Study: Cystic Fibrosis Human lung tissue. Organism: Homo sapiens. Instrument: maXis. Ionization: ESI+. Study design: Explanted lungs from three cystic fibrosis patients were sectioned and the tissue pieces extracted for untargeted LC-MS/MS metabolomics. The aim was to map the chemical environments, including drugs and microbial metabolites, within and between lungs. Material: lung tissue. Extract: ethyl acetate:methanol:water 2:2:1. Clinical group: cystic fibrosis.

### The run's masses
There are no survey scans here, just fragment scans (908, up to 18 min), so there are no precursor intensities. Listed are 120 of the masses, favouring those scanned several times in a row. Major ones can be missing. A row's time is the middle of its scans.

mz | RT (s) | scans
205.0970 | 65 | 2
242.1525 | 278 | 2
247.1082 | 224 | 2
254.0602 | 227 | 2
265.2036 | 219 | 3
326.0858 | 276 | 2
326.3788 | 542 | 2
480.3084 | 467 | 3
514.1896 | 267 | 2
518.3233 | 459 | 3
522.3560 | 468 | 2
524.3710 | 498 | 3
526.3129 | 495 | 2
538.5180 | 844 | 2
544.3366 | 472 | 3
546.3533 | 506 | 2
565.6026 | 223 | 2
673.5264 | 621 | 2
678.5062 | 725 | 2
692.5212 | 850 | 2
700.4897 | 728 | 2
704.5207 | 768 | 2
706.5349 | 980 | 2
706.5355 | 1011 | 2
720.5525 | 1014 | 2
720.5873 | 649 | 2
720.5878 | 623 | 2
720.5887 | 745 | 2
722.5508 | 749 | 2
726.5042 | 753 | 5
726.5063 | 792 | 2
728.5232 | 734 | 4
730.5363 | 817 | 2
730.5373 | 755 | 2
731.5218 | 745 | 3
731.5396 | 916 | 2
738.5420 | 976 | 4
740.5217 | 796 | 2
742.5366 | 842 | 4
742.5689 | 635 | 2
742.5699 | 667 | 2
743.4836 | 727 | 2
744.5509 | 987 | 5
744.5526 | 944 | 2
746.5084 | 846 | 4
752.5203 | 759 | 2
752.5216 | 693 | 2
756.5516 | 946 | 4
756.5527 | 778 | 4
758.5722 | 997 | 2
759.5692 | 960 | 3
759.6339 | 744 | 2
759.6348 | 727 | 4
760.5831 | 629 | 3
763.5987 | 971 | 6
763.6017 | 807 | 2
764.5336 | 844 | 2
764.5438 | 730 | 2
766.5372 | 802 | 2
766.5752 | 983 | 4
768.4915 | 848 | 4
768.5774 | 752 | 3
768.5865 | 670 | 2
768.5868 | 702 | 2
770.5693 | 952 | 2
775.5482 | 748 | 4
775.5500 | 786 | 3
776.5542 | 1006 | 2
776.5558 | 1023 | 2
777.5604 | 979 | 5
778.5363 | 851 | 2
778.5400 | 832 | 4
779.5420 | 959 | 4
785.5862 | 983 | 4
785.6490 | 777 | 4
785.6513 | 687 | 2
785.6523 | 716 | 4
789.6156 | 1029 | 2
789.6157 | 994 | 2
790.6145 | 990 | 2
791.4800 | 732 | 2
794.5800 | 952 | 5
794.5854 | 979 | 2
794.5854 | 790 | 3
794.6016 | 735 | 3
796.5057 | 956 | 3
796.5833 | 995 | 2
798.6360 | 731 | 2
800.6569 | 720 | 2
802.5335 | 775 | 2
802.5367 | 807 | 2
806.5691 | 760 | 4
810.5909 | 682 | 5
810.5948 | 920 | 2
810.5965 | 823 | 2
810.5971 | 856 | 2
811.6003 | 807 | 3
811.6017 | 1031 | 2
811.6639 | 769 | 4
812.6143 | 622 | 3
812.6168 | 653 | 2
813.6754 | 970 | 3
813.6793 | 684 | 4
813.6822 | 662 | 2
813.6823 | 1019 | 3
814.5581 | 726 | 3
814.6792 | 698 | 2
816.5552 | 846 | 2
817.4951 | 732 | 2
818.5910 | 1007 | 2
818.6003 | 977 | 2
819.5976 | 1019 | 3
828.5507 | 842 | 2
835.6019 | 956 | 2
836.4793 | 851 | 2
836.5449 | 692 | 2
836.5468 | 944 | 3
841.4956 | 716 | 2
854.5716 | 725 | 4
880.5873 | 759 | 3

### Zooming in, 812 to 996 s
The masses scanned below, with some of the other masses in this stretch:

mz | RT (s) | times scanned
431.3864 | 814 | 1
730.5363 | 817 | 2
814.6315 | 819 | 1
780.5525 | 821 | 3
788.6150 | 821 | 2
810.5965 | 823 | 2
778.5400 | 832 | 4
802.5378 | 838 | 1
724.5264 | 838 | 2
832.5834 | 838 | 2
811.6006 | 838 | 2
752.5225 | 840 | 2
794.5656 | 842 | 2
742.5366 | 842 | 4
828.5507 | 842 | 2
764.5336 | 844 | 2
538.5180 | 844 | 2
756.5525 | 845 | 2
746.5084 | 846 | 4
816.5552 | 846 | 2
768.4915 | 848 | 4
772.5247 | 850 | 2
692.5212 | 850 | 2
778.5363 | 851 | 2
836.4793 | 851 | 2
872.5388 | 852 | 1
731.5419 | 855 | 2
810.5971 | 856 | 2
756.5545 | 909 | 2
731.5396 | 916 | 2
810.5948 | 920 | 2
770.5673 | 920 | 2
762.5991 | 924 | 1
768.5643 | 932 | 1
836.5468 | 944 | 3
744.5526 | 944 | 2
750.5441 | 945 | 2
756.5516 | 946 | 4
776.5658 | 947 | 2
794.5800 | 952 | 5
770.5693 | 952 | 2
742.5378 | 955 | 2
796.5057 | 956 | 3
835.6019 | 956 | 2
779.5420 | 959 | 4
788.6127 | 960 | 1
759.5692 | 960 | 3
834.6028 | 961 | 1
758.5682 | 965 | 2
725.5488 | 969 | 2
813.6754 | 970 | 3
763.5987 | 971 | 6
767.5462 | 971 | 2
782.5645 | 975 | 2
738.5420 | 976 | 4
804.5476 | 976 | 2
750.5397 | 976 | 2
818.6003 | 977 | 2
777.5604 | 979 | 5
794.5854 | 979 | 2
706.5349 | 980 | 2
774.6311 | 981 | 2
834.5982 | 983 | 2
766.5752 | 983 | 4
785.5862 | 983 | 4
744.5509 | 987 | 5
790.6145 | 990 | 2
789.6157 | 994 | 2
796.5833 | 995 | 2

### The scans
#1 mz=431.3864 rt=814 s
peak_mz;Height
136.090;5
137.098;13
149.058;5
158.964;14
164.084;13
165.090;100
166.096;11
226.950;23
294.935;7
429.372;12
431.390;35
Candidate ion formulas, none certain: C29H51O2+, score 0.46.

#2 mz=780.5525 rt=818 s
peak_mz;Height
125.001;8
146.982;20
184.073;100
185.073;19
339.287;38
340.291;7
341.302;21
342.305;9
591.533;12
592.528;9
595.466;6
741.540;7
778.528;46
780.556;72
C44H79NO8P+; most likely C44H78NO8P as [M+H]+. No structure assigned. (p = 0.92).
Assigned peaks:
  339.287 = C21H39O3+
  341.302 = C21H41O3+
  591.533 = C38H71O4+
  592.528 = C37H70NO4+
  595.466 = C32H68O7P+
  741.540 = C42H78O8P+ (C2HN lost)
  780.556 = C44H79NO8P+ (precursor)

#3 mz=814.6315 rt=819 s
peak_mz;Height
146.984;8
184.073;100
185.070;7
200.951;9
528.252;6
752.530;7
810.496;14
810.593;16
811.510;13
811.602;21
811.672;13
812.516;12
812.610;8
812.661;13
C46H89NO8P+; most likely C46H88NO8P as [M+H]+. No structure assigned.

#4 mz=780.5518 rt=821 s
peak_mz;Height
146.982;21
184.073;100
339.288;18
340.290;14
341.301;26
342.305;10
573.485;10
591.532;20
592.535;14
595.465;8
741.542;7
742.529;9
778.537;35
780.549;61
C44H79NO8P+; most likely C44H78NO8P as [M+H]+. No structure assigned. (p = 0.94).
Assigned peaks:
  339.288 = C21H39O3+
  573.485 = C37H65O4+
  591.532 = C38H71O4+
  595.465 = C32H68O7P+
  741.542 = C42H78O8P+ (C2HN lost)
  780.549 = C44H79NO8P+ (precursor)

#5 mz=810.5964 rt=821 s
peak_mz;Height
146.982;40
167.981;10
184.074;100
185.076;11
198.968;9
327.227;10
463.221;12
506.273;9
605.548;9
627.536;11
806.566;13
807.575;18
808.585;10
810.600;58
Ion formula probably C44H86NNaO8P+. Another ion of the same compound would help confirm this. (p = 0.90).
Assigned peaks:
  167.981 = C4H4NNaO3P+
  810.600 = C44H86NNaO8P+ (precursor)

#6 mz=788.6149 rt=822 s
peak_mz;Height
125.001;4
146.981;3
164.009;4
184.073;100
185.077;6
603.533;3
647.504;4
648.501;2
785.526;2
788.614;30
Likely the lipid PC 36:1 (C44H86NO8P, [M+H]+). (p = 0.90)

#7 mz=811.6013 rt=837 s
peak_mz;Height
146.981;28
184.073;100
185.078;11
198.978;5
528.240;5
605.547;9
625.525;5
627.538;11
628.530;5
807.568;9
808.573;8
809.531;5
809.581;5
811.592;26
Likely the lipid PC 38:4 (C46H84NO8P, [M+H]+). What was isolated is the M+1 isotope of that ion. (p = 0.74)

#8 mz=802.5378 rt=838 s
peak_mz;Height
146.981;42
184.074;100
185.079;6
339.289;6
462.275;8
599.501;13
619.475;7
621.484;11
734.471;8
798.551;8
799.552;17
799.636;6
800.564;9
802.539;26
Ion formula probably C46H77NO8P+. This scan alone may not settle the call. (p = 0.79).
Assigned peaks:
  339.289 = C21H39O3+
  462.275 = C26H41NO4P+
  599.501 = C39H67O4+
  734.471 = C41H69NO8P+ (C5H8 lost)
  802.539 = C46H77NO8P+ (precursor)

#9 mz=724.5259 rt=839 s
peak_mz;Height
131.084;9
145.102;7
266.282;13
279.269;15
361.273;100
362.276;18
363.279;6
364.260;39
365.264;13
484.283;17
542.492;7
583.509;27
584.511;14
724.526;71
Lipid PE O-36:5 (C41H74NO7P, [M+H]+); chains and positions are not fixed. (p = 0.96).
Assigned peaks:
  145.102 = C11H13+
  266.282 = C18H36N+
  279.269 = C19H35O+
  361.273 = C23H37O3+
  364.260 = C18H39NO4P+
  484.283 = C25H43NO6P+
  542.492 = C36H64NO2+
  583.509 = C39H67O3+
  724.526 = C41H75NO7P+ (precursor)

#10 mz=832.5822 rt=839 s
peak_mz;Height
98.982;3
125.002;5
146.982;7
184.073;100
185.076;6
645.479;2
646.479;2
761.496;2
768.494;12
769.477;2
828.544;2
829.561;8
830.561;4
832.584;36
Ion formula C46H84NNaO8P+; adduct and structure open. (p = 0.97) Likely class: Glycerophospholipids. Another ion of the same compound would help confirm this.

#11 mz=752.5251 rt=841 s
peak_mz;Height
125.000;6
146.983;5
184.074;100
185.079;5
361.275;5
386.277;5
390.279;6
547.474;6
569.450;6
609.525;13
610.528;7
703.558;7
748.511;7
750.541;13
Ion formula probably C42H75NO8P+. This scan alone may not settle the call. (p = 0.62).
Assigned peaks:
  361.275 = C23H37O3+
  609.525 = C41H69O3+

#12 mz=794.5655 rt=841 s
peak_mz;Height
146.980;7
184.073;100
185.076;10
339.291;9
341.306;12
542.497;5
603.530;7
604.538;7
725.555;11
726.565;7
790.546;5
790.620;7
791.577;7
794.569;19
C45H81NO8P+; most likely C45H80NO8P as [M+H]+. No structure assigned. (p = 0.90).
Assigned peaks:
  339.291 = C21H39O3+
  341.306 = C21H41O3+
  794.569 = C45H81NO8P+ (precursor)

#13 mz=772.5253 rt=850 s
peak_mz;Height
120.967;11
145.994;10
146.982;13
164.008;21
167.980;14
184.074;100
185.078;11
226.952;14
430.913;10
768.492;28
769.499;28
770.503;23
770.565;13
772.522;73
Ion formula C43H76NNaO7P+; adduct and structure open. Another ion of the same compound would help confirm this. (p = 0.92).
Assigned peaks:
  164.008 = C2H8NNaO4P+
  772.522 = C43H76NNaO7P+ (precursor)

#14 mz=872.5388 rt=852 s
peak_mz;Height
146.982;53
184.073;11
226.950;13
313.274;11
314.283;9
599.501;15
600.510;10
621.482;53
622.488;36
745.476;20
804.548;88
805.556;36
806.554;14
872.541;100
Ion formula probably C47H80NNaO10P+. Another ion of the same compound would help confirm this. (p = 0.81).
Assigned peaks:
  313.274 = C19H37O3+
  805.556 = C46H80NO8P+•
  872.541 = C47H80NNaO10P+ (precursor)

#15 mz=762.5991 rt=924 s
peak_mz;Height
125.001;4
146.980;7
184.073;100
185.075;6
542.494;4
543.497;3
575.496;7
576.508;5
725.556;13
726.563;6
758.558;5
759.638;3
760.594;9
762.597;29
C42H85NO8P+; most likely C42H84NO8P as [M+H]+. No structure assigned. (p = 1.00).
Assigned peaks:
  576.508 = C33H71NO4P+

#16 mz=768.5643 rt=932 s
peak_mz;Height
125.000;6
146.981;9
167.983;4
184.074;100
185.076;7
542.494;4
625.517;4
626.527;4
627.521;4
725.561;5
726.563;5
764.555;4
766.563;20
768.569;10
Ion formula probably C40H81NO10P+. What was isolated is the M+2 isotope of that ion. (p = 0.53)

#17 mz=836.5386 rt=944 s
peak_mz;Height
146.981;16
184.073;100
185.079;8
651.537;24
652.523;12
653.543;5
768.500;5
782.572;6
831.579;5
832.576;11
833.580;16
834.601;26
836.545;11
C46H79NO10P+; most likely C46H78NO10P as [M+H]+. No structure assigned. (p = 0.95)

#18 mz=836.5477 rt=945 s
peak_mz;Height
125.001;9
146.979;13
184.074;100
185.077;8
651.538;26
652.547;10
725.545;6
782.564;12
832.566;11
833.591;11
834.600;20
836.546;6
C46H79NO10P+; most likely C46H78NO10P as [M+H]+. No structure assigned. (p = 0.92) Likely class: Glycerophospholipids.

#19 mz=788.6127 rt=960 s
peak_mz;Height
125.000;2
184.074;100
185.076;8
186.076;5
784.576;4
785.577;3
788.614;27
PC 36:1, C44H86NO8P, [M+H]+; phosphatidylcholine by its class-specific fragments.

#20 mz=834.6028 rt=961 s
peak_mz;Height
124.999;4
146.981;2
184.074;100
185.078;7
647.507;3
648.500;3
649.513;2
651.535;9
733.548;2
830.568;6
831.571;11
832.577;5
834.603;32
Lipid PC 40:6 (C48H84NO8P, [M+H]+); chains and positions are not fixed. (p = 0.94)

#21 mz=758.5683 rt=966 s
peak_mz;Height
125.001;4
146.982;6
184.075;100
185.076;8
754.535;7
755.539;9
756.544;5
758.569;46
Lipid PC 34:2 (C42H80NO8P, [M+H]+); chains and positions are not fixed. (p = 0.96)

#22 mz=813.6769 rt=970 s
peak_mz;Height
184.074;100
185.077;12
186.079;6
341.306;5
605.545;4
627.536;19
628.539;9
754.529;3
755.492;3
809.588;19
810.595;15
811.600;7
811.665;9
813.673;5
C47H94N2O6P+; most likely C47H93N2O6P as [M+H]+. No structure assigned. (p = 0.91)

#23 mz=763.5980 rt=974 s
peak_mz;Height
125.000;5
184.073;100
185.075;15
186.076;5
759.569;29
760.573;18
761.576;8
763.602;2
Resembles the [M+H]+ spectrum of PC 32:0 (m/z 734.5694); the precursor differs by +CH3N. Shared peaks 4, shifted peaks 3. So [M+H]+ of C41H83N2O8P.

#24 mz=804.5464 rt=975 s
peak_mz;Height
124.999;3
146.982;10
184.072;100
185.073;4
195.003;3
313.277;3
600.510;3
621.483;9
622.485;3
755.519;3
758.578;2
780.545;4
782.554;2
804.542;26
Lipid PC 38:7 (C46H78NO8P, [M+H]+); chains and positions are not fixed. (p = 0.92)

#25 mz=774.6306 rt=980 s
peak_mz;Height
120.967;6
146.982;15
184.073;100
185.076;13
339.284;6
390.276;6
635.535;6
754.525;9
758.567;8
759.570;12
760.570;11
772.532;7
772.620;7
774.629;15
C44H89NO7P+; most likely C44H88NO7P as [M+H]+. No structure assigned. (p = 0.89). Likely class: Glycerophospholipids.
Assigned peaks:
  635.535 = C36H76O6P+
  774.629 = C44H89NO7P+ (precursor)

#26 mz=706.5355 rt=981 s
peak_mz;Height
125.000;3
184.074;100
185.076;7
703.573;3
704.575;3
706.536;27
phosphatidylcholine; PC 30:0; C38H76NO8P; [M+H]+.

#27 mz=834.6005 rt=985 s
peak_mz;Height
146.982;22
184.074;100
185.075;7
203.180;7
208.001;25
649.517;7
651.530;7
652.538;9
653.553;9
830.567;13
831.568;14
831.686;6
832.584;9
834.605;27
C48H85NO8P+; most likely C48H84NO8P as [M+H]+. No structure assigned. (p = 0.97). Likely class: Glycerophospholipids.
Assigned peaks:
  203.180 = C15H23+
  834.605 = C48H85NO8P+ (precursor)

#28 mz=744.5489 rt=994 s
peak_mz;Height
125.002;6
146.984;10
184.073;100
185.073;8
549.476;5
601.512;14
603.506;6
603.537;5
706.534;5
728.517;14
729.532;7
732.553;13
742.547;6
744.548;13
C41H79NO8P+; most likely C41H78NO8P as [M+H]+. No structure assigned. (p = 0.93).
Assigned peaks:
  603.537 = C39H71O4+
  706.534 = C38H77NO8P+ (C3H2 lost)
  728.517 = C40H75NO8P+ (CH4 lost)
  744.548 = C41H79NO8P+ (precursor)

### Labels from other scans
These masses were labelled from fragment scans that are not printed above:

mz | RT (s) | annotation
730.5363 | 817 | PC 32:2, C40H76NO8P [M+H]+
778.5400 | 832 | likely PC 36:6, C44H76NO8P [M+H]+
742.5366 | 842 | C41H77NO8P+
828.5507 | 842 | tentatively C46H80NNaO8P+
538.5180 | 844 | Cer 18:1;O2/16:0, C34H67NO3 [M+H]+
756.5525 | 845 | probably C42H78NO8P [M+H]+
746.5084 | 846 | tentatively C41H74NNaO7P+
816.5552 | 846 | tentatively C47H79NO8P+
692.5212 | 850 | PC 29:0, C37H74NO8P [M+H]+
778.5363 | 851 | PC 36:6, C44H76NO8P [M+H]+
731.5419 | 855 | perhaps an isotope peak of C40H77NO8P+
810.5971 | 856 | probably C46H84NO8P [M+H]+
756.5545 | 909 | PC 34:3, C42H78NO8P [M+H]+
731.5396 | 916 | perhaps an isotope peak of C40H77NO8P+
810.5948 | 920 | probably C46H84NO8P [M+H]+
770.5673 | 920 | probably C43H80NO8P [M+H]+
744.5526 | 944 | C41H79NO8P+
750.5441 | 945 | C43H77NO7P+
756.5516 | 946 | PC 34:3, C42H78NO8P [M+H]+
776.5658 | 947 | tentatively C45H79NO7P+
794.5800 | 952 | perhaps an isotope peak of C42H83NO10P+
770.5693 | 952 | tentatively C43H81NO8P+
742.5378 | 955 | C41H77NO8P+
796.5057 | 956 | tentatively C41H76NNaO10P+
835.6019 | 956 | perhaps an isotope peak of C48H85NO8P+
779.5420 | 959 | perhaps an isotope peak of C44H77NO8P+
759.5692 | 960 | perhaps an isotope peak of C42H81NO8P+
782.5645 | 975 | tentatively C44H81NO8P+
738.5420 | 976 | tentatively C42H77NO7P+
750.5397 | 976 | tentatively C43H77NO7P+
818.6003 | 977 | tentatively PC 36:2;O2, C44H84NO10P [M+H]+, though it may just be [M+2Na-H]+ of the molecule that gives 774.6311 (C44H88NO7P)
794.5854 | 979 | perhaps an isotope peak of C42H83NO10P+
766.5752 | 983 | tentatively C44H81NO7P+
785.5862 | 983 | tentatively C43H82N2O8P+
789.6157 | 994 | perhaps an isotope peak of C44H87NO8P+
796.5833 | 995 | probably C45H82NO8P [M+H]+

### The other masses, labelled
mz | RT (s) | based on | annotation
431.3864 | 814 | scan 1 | no label
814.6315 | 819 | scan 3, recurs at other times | probably C46H88NO8P [M+H]+ (perhaps background, or a peak's tail)
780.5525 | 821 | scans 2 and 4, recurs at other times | probably C44H78NO8P [M+H]+ (perhaps background, or a peak's tail)
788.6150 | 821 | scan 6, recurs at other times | likely PC 36:1, C44H86NO8P [M+H]+ (perhaps background, or a peak's tail)
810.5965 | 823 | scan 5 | tentatively C44H86NNaO8P+
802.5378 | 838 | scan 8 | tentatively C46H77NO8P+
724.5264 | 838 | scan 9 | PE O-36:5, C41H74NO7P [M+H]+
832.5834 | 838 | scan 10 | probably C46H84NNaO8P+
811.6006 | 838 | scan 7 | perhaps an isotope peak of C46H85NO8P+
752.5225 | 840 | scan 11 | tentatively C42H75NO8P+
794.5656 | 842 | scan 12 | probably C45H80NO8P [M+H]+
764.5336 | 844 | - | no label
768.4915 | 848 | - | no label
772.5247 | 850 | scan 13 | probably C43H76NNaO7P+
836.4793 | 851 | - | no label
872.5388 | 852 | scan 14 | tentatively C47H80NNaO10P+
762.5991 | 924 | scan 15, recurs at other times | probably C42H84NO8P [M+H]+ (perhaps background, or a peak's tail)
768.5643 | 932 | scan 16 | perhaps an isotope peak of C40H81NO10P+
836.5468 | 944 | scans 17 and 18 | probably C46H78NO10P [M+H]+
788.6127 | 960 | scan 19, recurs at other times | PC 36:1, C44H86NO8P [M+H]+ (perhaps background, or a peak's tail)
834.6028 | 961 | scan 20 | PC 40:6, C48H84NO8P [M+H]+
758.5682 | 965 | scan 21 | PC 34:2, C42H80NO8P [M+H]+
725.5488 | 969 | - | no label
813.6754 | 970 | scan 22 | probably C47H93N2O6P [M+H]+
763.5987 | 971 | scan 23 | probably C41H83N2O8P [M+H]+
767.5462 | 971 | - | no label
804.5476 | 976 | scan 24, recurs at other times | PC 38:7, C46H78NO8P [M+H]+ (perhaps background, or a peak's tail)
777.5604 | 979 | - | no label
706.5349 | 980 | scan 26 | PC 30:0, C38H76NO8P [M+H]+
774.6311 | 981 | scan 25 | probably C44H88NO7P [M+H]+
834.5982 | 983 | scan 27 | probably C48H84NO8P [M+H]+
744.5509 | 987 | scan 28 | probably C41H78NO8P [M+H]+
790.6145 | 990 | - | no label